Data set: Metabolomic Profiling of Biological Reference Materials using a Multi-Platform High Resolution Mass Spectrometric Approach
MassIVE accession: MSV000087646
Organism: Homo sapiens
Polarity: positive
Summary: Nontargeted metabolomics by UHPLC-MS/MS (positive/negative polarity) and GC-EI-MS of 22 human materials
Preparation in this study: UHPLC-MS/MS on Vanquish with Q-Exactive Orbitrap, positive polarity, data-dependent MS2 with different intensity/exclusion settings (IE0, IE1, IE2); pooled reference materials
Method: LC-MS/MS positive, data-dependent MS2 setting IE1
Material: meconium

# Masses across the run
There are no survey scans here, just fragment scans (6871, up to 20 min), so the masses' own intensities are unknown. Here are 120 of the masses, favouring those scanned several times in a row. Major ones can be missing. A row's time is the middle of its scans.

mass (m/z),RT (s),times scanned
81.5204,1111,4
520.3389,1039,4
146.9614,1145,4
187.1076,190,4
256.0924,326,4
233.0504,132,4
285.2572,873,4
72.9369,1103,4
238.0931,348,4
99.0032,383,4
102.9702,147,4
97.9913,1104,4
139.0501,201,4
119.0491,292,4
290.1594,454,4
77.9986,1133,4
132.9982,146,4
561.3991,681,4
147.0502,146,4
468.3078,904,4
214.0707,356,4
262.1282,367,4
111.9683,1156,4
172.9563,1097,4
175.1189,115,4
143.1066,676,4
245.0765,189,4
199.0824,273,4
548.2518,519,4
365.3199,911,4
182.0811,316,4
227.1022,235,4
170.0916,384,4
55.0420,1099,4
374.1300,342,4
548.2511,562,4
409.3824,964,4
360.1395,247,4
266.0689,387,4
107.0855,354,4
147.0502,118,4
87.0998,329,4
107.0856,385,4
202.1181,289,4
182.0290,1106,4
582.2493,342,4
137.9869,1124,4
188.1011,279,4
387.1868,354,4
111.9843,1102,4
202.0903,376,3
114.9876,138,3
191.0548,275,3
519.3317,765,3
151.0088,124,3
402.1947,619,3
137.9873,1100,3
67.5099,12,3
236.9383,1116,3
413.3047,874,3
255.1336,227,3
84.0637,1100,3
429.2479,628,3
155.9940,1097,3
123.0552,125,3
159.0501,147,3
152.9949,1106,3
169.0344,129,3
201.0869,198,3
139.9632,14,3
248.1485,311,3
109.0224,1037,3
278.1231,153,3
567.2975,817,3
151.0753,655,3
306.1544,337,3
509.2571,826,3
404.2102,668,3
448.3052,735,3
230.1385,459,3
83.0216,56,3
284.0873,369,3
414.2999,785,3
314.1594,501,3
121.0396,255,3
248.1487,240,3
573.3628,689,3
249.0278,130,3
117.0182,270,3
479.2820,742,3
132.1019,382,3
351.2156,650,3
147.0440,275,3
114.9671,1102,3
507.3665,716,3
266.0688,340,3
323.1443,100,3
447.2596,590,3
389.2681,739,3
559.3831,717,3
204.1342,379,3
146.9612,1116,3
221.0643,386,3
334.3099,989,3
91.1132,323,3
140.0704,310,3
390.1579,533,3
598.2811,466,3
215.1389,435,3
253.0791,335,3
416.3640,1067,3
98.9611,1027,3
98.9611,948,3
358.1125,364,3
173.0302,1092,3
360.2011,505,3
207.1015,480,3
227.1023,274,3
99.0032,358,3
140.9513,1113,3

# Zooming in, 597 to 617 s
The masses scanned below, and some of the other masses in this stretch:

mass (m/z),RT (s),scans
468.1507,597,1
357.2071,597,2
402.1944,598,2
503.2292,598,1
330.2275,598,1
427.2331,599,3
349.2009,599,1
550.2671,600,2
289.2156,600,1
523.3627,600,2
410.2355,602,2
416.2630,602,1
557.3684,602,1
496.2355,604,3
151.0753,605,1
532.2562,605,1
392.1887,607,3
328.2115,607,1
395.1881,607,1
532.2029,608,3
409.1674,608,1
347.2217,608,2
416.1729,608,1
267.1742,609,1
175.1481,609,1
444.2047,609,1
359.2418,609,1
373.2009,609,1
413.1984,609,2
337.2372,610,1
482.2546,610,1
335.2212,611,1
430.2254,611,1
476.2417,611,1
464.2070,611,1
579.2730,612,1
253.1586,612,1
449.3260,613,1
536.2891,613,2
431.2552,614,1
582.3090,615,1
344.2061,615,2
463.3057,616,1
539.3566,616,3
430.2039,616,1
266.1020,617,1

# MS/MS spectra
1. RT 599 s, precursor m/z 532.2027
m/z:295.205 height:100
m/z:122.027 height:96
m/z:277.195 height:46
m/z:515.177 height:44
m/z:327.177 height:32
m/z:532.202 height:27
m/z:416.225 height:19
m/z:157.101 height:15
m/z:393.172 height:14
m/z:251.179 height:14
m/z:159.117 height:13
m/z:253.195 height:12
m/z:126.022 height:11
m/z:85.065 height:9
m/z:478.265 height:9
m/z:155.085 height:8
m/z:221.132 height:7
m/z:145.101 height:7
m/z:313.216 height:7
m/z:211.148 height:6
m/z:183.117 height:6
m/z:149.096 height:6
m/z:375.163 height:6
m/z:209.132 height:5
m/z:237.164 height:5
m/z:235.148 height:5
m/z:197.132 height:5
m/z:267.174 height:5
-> Losses from the precursor: NH3 to 515.177. Low-mass fragments fit 159.117 C12H15+, 157.101 C12H13+, 155.085 C12H11+, 149.096 C10H13O+, 145.101 C11H13+, 85.065 C5H9O+. Ranked ion formulas (unconfirmed): C27H35ClN3O4S+, score 0.16.

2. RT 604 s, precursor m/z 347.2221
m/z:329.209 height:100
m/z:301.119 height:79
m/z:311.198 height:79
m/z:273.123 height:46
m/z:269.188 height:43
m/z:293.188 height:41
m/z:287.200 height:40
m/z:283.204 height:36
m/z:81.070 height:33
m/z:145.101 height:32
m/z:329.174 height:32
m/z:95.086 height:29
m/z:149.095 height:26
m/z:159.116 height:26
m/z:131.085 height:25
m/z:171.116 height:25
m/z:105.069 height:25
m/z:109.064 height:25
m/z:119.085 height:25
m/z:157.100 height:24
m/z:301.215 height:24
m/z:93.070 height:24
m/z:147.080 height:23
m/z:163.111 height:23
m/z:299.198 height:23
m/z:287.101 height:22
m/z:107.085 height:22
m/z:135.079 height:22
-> Composition C21H31O4+; not identified further.

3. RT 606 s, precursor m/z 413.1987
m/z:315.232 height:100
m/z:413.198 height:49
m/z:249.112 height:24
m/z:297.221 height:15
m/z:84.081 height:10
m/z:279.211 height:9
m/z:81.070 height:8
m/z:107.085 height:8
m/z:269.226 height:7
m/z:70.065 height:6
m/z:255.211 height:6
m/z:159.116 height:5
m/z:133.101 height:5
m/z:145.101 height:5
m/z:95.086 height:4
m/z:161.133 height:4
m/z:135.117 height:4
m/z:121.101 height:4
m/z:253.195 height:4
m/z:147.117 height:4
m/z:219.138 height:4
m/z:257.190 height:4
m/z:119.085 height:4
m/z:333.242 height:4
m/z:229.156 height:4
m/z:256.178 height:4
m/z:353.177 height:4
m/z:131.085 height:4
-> Low-mass fragments fit 159.116 C12H15+, 107.085 C8H11+, 84.081 C5H10N+, 81.070 C6H9+, 70.065 C4H8N+.

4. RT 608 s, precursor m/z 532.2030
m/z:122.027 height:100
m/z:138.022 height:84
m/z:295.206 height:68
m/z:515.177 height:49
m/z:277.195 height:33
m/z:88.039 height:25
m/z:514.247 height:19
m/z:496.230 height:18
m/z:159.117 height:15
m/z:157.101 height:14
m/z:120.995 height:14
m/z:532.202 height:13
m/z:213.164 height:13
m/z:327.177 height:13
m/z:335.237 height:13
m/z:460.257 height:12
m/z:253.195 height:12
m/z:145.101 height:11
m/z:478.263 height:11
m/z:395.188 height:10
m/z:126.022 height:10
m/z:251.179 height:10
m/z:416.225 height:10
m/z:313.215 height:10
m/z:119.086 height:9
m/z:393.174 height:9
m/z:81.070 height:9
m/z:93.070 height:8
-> Losses from the precursor: NH3 to 515.177. Low-mass fragments fit 159.117 C12H15+, 157.101 C12H13+, 145.101 C11H13+, 119.086 C9H11+, 93.070 C7H9+, 88.039 C3H6NO2+, 81.070 C6H9+. Ranked ion formulas (unconfirmed): C27H35ClN3O4S+, score 0.14.

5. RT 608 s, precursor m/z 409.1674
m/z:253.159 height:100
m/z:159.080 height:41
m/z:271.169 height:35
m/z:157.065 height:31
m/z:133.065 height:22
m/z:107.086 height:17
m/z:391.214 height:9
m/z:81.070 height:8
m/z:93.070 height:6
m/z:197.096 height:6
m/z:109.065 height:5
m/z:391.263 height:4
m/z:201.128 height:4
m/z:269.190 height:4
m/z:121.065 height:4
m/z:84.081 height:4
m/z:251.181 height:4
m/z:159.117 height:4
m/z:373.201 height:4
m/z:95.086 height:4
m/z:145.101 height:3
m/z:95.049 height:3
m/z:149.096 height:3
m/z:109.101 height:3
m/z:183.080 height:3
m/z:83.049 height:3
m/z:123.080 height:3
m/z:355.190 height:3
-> Low-mass fragments fit 107.086 C8H11+, 93.070 C7H9+, 81.070 C6H9+. Ranked ion formulas (unconfirmed): C21H29O6S+, score 0.22.

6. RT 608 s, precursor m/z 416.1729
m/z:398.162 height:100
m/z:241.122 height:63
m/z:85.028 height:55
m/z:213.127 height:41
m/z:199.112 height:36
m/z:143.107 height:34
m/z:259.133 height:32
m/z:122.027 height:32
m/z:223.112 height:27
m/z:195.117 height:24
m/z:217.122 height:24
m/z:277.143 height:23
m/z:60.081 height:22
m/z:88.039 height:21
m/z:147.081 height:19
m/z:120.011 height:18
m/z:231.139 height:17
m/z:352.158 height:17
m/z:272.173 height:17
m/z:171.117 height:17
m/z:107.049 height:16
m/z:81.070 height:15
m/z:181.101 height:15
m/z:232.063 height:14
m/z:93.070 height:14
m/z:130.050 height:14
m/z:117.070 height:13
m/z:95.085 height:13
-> Ion C19H30NO7S+, likely [M+H]+ of C19H29NO7S; structure open. Estimated probability 0.75.
Chance of each structure for C19H29NO7S [M+H]+:
- 0.43 16-carboxy-17,18,19,20-tetranor-leukotriene E3, NC(CSC(C=CC=CC=CCCCC(=O)O)C(O)CCCC(=O)O)C(=O)O
- 0.57 none of these
Peaks:
- 60.081 C3H10N+
- 81.070 C6H9+
- 85.028 C4H5O2+
- 88.039 C3H6NO2+
- 93.070 C7H9+
- 95.085 C7H11+
- 107.049 C7H7O+
- 117.070 C9H9+
- 120.011 C3H6NO2S+
- 122.027 C3H8NO2S+
- 130.050 C5H8NO3+
- 143.107 C8H15O2+
- 147.081 C10H11O+
- 171.117 C13H15+
- 181.101 C14H13+
- 195.117 C15H15+
- 199.112 C14H15O+
- 213.127 C15H17O+
- 217.122 C14H17O2+
- 223.112 C16H15O+
- 231.139 C15H19O2+
- 232.063 C9H14NO4S+
- 241.122 C16H17O2+
- 259.133 C16H19O3+
- 277.143 C16H21O4+
- 352.158 C18H26NO4S+
- 398.162 C19H28NO6S+

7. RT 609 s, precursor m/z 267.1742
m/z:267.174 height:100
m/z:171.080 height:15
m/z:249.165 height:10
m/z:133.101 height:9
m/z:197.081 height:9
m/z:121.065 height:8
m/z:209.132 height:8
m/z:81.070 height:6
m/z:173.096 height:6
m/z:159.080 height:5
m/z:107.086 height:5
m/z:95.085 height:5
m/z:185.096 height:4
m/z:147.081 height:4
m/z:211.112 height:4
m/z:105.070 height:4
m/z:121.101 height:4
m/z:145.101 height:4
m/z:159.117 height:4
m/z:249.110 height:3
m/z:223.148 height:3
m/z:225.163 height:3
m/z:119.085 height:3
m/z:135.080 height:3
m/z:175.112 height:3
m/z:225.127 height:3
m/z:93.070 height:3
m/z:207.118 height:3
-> Composition C19H23O+; not identified further. Estimated probability 1.00.
Peaks:
- 81.070 C6H9+
- 93.070 C7H9+
- 95.085 C7H11+
- 105.070 C8H9+
- 107.086 C8H11+
- 119.085 C9H11+
- 121.065 C8H9O+
- 121.101 C9H13+
- 133.101 C10H13+
- 135.080 C9H11O+
- 145.101 C11H13+
- 147.081 C10H11O+
- 159.080 C11H11O+
- 159.117 C12H15+
- 171.080 C12H11O+
- 173.096 C12H13O+
- 175.112 C12H15O+
- 185.096 C13H13O+
- 209.132 C16H17+
- 211.112 C15H15O+
- 223.148 C17H19+
- 225.127 C16H17O+
- 225.163 C17H21+
- 249.165 C19H21+
- 267.174 precursor

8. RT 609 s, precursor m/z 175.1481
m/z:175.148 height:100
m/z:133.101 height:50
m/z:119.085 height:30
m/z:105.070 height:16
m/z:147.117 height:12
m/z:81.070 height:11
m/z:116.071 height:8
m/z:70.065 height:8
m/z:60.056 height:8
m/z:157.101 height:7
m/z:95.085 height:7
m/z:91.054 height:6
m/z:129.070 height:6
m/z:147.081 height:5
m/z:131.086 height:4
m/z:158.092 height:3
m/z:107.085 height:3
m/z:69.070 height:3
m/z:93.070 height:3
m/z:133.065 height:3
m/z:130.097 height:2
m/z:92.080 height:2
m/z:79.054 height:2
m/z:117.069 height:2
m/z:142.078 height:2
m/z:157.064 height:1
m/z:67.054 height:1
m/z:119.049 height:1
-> Losses from the precursor: C2H4 to 147.117, C3H6 to 133.101, C4H8 to 119.085. Low-mass fragments fit 147.117 C11H15+, 133.101 C10H13+, 131.086 C10H11+, 119.085 C9H11+, 107.085 C8H11+, 105.070 C8H9+, 95.085 C7H11+, 93.070 C7H9+, 91.054 C7H7+, 81.070 C6H9+, 69.070 C5H9+.

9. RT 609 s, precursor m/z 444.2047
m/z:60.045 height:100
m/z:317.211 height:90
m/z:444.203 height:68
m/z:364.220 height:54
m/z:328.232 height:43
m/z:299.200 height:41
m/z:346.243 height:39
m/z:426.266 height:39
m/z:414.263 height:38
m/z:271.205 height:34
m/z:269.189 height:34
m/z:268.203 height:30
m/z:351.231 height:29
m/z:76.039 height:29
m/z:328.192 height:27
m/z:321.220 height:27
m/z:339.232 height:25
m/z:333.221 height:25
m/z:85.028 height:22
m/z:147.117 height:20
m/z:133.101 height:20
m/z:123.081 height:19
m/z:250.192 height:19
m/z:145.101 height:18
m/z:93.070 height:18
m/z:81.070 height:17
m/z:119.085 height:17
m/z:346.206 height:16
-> Low-mass fragments fit 147.117 C11H15+, 145.101 C11H13+, 133.101 C10H13+, 123.081 C8H11O+, 119.085 C9H11+, 93.070 C7H9+, 85.028 C4H5O2+, 81.070 C6H9+, 76.039 C2H6NO2+, 60.045 C2H6NO+.

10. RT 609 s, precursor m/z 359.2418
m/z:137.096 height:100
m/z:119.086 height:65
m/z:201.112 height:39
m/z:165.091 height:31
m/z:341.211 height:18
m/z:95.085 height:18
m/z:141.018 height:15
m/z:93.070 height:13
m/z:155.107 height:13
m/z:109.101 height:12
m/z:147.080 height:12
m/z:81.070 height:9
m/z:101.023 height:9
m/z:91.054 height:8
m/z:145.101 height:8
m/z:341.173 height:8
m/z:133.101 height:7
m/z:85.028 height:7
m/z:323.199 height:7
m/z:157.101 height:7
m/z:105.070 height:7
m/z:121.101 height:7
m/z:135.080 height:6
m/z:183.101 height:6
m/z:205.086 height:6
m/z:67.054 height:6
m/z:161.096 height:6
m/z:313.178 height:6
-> Ranked ion formulas (unconfirmed): C19H35O6+, score 0.51. Top candidate: [M+H]+ of C19H34O6. Under C19H35O6+: fragment formulas: 201.112 C10H17O4+, 183.101 C10H15O3+, 165.091 C10H13O2+, 161.096 C11H13O+, 157.101 C12H13+, 155.107 C9H15O2+, 147.080 C10H11O+, 145.101 C11H13+, 141.018 C6H5O4+, 137.096 C9H13O+, 135.080 C9H11O+, 133.101 C10H13+, 121.101 C9H13+, 119.086 C9H11+, 109.101 C8H13+, 105.070 C8H9+, 101.023 C4H5O3+, 95.085 C7H11+, 93.070 C7H9+, 91.054 C7H7+, 85.028 C4H5O2+, 81.070 C6H9+, 67.054 C5H7+.

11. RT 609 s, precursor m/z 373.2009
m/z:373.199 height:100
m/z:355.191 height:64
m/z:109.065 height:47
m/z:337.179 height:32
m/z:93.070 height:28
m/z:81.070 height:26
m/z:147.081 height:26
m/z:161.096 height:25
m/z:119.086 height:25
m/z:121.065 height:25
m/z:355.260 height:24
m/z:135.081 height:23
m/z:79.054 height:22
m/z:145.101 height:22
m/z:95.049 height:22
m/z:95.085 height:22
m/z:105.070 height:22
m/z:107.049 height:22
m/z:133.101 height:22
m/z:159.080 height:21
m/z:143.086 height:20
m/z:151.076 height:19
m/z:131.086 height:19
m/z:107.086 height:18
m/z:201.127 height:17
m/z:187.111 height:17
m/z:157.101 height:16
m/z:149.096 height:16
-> Composition C22H29O5+; not identified further. Estimated probability 0.99.
Peaks:
- 79.054 C6H7+
- 81.070 C6H9+
- 93.070 C7H9+
- 95.049 C6H7O+
- 95.085 C7H11+
- 105.070 C8H9+
- 107.049 C7H7O+
- 107.086 C8H11+
- 109.065 C7H9O+
- 119.086 C9H11+
- 121.065 C8H9O+
- 131.086 C10H11+
- 133.101 C10H13+
- 135.081 C9H11O+
- 143.086 C11H11+
- 145.101 C11H13+
- 147.081 C10H11O+
- 149.096 C10H13O+
- 151.076 C9H11O2+
- 157.101 C12H13+
- 159.080 C11H11O+
- 161.096 C11H13O+
- 187.111 C13H15O+
- 201.127 C14H17O+
- 337.179 C22H25O3+
- 355.191 C22H27O4+
- 373.199 precursor

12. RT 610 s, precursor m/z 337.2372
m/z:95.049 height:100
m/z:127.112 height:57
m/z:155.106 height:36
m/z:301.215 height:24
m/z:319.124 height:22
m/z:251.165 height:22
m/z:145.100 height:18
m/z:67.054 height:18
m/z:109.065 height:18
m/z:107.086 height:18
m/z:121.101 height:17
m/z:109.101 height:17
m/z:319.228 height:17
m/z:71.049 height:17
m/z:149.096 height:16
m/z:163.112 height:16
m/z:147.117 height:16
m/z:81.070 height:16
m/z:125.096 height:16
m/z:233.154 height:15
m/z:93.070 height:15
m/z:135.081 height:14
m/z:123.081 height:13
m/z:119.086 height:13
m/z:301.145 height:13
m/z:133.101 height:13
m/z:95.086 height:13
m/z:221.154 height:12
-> Composition C20H33O4+; not identified further. Estimated probability 1.00.
Peaks:
- 67.054 C5H7+
- 71.049 C4H7O+
- 81.070 C6H9+
- 93.070 C7H9+
- 95.049 C6H7O+
- 95.086 C7H11+
- 107.086 C8H11+
- 109.065 C7H9O+
- 109.101 C8H13+
- 119.086 C9H11+
- 121.101 C9H13+
- 123.081 C8H11O+
- 125.096 C8H13O+
- 127.112 C8H15O+
- 133.101 C10H13+
- 135.081 C9H11O+
- 145.100 C11H13+
- 147.117 C11H15+
- 149.096 C10H13O+
- 155.106 C9H15O2+
- 163.112 C11H15O+
- 221.154 C14H21O2+
- 233.154 C15H21O2+
- 251.165 C15H23O3+
- 301.215 C20H29O2+
- 319.228 C20H31O3+

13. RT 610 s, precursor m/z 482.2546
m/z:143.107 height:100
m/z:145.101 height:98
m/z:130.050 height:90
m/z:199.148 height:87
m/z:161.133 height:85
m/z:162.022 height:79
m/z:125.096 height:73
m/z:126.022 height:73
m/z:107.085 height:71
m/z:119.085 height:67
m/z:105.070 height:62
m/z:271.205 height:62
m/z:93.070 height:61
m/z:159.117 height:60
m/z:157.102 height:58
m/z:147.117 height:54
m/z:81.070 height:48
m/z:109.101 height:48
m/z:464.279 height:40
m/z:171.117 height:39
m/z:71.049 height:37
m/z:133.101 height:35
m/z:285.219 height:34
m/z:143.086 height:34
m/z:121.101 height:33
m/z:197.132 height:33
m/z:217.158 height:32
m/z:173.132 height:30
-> Low-mass fragments fit 173.132 C13H17+, 171.117 C13H15+, 161.133 C12H17+, 159.117 C12H15+, 157.102 C12H13+, 147.117 C11H15+, 145.101 C11H13+, 143.107 C8H15O2+, 143.086 C11H11+, 133.101 C10H13+, 130.050 C5H8NO3+, 125.096 C8H13O+, 121.101 C9H13+, 119.085 C9H11+, 109.101 C8H13+, 107.085 C8H11+, 105.070 C8H9+, 93.070 C7H9+, 81.070 C6H9+, 71.049 C4H7O+.

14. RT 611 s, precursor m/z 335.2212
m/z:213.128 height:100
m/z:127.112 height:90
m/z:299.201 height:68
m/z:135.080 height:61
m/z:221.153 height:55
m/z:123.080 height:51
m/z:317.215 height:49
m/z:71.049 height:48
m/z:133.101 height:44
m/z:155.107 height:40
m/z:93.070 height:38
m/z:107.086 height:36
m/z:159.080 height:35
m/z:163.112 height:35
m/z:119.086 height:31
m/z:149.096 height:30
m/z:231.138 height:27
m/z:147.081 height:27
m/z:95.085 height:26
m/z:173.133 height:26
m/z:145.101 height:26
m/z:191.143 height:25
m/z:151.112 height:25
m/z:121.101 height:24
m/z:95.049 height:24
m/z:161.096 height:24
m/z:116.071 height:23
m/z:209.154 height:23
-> Composition C20H31O4+; not identified further. Estimated probability 1.00.
Peaks:
- 71.049 C4H7O+
- 93.070 C7H9+
- 95.049 C6H7O+
- 95.085 C7H11+
- 107.086 C8H11+
- 119.086 C9H11+
- 121.101 C9H13+
- 123.080 C8H11O+
- 127.112 C8H15O+
- 133.101 C10H13+
- 135.080 C9H11O+
- 145.101 C11H13+
- 147.081 C10H11O+
- 149.096 C10H13O+
- 151.112 C10H15O+
- 155.107 C9H15O2+
- 159.080 C11H11O+
- 161.096 C11H13O+
- 163.112 C11H15O+
- 173.133 C13H17+
- 191.143 C13H19O+
- 209.154 C13H21O2+
- 221.153 C14H21O2+
- 231.138 C15H19O2+
- 299.201 C20H27O2+

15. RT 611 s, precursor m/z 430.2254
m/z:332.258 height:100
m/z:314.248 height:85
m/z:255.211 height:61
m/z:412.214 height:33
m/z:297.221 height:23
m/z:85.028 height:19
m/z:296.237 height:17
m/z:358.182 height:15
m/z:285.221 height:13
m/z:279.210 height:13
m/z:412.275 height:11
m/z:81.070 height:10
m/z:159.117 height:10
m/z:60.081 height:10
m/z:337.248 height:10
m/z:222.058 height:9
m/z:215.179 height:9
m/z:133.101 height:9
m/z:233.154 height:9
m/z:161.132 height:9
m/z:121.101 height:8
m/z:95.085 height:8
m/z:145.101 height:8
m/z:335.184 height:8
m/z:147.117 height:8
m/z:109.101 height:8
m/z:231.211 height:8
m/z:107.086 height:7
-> Best ion formula, uncertain: C21H36NO6S+. Estimated probability 0.80.
Peaks:
- 60.081 C3H10N+
- 81.070 C6H9+
- 85.028 C4H5O2+
- 95.085 C7H11+
- 107.086 C8H11+
- 109.101 C8H13+
- 121.101 C9H13+
- 133.101 C10H13+
- 145.101 C11H13+
- 147.117 C11H15+
- 159.117 C12H15+
- 161.132 C12H17+
- 215.179 C16H23+
- 222.058 C11H12NO2S+
- 231.211 C17H27+
- 233.154 C15H21O2+
- 255.211 C19H27+
- 285.221 C20H29O+
- 332.258 C21H34NO2+
- 358.182 C18H30O5S+•
- 412.214 C21H34NO5S+

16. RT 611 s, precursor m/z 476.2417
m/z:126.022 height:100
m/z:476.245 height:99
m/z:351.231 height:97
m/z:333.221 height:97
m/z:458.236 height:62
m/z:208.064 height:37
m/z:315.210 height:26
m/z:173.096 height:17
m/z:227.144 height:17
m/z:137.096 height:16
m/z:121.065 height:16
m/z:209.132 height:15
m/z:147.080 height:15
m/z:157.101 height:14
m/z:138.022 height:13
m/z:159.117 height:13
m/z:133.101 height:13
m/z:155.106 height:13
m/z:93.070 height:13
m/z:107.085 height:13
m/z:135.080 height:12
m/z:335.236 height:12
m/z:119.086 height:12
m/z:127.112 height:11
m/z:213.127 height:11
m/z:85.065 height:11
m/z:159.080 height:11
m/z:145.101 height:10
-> Low-mass fragments fit 159.117 C12H15+, 157.101 C12H13+, 155.106 C9H15O2+, 145.101 C11H13+, 137.096 C9H13O+, 135.080 C9H11O+, 133.101 C10H13+, 127.112 C8H15O+, 121.065 C8H9O+, 119.086 C9H11+, 107.085 C8H11+, 93.070 C7H9+, 85.065 C5H9O+. Ranked ion formulas (unconfirmed): C21H38N3O7S+, score 0.10.

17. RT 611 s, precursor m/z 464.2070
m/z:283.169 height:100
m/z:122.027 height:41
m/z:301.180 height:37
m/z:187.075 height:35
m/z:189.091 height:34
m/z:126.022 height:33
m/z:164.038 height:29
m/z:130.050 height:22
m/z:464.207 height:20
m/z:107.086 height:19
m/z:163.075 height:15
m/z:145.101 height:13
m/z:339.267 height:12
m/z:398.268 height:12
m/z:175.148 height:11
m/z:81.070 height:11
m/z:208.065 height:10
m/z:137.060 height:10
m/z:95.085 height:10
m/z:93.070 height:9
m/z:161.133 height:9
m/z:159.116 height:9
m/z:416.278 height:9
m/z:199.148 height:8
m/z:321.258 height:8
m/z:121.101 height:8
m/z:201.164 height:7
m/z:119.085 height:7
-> Low-mass fragments fit 161.133 C12H17+, 159.116 C12H15+, 145.101 C11H13+, 137.060 C8H9O2+, 130.050 C5H8NO3+, 121.101 C9H13+, 119.085 C9H11+, 107.086 C8H11+, 95.085 C7H11+, 93.070 C7H9+, 81.070 C6H9+.

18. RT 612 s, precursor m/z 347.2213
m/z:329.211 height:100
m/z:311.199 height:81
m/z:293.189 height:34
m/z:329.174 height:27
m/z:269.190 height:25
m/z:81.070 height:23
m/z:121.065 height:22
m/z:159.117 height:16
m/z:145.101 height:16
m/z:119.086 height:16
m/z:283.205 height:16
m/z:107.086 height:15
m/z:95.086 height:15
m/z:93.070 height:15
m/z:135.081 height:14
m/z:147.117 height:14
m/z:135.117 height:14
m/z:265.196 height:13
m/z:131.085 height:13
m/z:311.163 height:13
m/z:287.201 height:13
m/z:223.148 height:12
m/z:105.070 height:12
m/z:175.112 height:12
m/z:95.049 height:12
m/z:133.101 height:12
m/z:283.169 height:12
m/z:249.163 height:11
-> Composition C21H31O4+; not identified further. Estimated probability 1.00.
Peaks:
- 81.070 C6H9+
- 93.070 C7H9+
- 95.049 C6H7O+
- 95.086 C7H11+
- 105.070 C8H9+
- 107.086 C8H11+
- 119.086 C9H11+
- 121.065 C8H9O+
- 131.085 C10H11+
- 133.101 C10H13+
- 135.081 C9H11O+
- 135.117 C10H15+
- 145.101 C11H13+
- 147.117 C11H15+
- 159.117 C12H15+
- 175.112 C12H15O+
- 249.163 C19H21+
- 265.196 C20H25+
- 269.190 C19H25O+
- 283.169 C19H23O2+
- 283.205 C20H27O+
- 287.201 C19H27O2+
- 293.189 C21H25O+
- 311.199 C21H27O2+
- 329.211 C21H29O3+

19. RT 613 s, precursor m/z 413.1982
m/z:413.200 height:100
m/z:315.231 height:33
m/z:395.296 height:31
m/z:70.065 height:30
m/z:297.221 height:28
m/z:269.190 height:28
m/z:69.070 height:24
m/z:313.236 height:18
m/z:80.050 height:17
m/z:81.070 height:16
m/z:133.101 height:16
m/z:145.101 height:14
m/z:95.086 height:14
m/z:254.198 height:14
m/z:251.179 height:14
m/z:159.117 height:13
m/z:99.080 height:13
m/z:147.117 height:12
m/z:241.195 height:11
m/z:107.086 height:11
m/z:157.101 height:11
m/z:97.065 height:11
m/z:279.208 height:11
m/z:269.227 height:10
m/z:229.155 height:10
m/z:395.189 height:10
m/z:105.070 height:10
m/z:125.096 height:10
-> Low-mass fragments fit 159.117 C12H15+, 157.101 C12H13+, 147.117 C11H15+, 145.101 C11H13+, 133.101 C10H13+, 125.096 C8H13O+, 107.086 C8H11+, 105.070 C8H9+, 99.080 C6H11O+, 97.065 C6H9O+, 95.086 C7H11+, 81.070 C6H9+, 80.050 C5H6N+, 70.065 C4H8N+, 69.070 C5H9+. Commonly read as 70.065 (proline immonium), though other structures fit.

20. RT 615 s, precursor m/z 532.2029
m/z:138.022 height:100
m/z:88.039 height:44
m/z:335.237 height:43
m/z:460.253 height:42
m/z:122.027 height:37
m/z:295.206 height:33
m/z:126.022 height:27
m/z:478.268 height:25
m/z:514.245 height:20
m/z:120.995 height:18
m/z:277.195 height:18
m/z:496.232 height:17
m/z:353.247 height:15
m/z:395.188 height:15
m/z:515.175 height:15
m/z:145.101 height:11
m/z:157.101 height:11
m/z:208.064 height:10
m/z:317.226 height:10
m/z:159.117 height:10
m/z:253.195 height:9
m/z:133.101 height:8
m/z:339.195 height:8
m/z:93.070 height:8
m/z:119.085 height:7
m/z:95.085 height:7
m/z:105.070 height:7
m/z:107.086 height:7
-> Low-mass fragments fit 159.117 C12H15+, 157.101 C12H13+, 145.101 C11H13+, 133.101 C10H13+, 119.085 C9H11+, 107.086 C8H11+, 105.070 C8H9+, 95.085 C7H11+, 93.070 C7H9+, 88.039 C3H6NO2+. Ranked ion formulas (unconfirmed): C27H35ClN3O4S+, score 0.12.

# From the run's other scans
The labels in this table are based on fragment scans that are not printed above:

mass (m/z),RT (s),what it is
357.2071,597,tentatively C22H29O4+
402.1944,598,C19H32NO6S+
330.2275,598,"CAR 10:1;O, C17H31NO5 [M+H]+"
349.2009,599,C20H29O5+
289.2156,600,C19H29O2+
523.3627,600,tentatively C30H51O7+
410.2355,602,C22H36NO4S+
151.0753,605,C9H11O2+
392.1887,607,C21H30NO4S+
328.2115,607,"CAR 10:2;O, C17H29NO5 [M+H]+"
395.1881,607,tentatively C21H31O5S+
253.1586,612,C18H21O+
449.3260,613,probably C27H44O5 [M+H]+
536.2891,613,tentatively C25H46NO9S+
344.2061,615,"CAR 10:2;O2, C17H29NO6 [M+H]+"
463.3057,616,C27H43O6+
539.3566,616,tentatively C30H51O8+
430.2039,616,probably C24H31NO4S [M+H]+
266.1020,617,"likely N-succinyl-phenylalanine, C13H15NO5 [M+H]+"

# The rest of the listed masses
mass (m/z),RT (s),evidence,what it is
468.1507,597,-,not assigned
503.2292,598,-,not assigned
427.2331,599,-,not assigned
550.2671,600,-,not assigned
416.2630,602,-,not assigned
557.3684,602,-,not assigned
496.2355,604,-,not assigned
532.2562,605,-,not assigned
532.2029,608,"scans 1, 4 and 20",not assigned
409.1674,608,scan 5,not assigned
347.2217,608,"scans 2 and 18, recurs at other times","probably C21H31O4+ (perhaps background, or a peak's tail)"
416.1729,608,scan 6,probably C19H29NO7S [M+H]+
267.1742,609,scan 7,C19H23O+
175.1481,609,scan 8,not assigned
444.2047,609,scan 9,not assigned
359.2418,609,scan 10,not assigned
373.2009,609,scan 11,C22H29O5+
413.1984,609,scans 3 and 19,not assigned
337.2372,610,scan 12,C20H33O4+
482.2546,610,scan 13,not assigned
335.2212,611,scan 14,C20H31O4+
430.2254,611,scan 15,tentatively C21H36NO6S+
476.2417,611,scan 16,not assigned
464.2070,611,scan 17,not assigned
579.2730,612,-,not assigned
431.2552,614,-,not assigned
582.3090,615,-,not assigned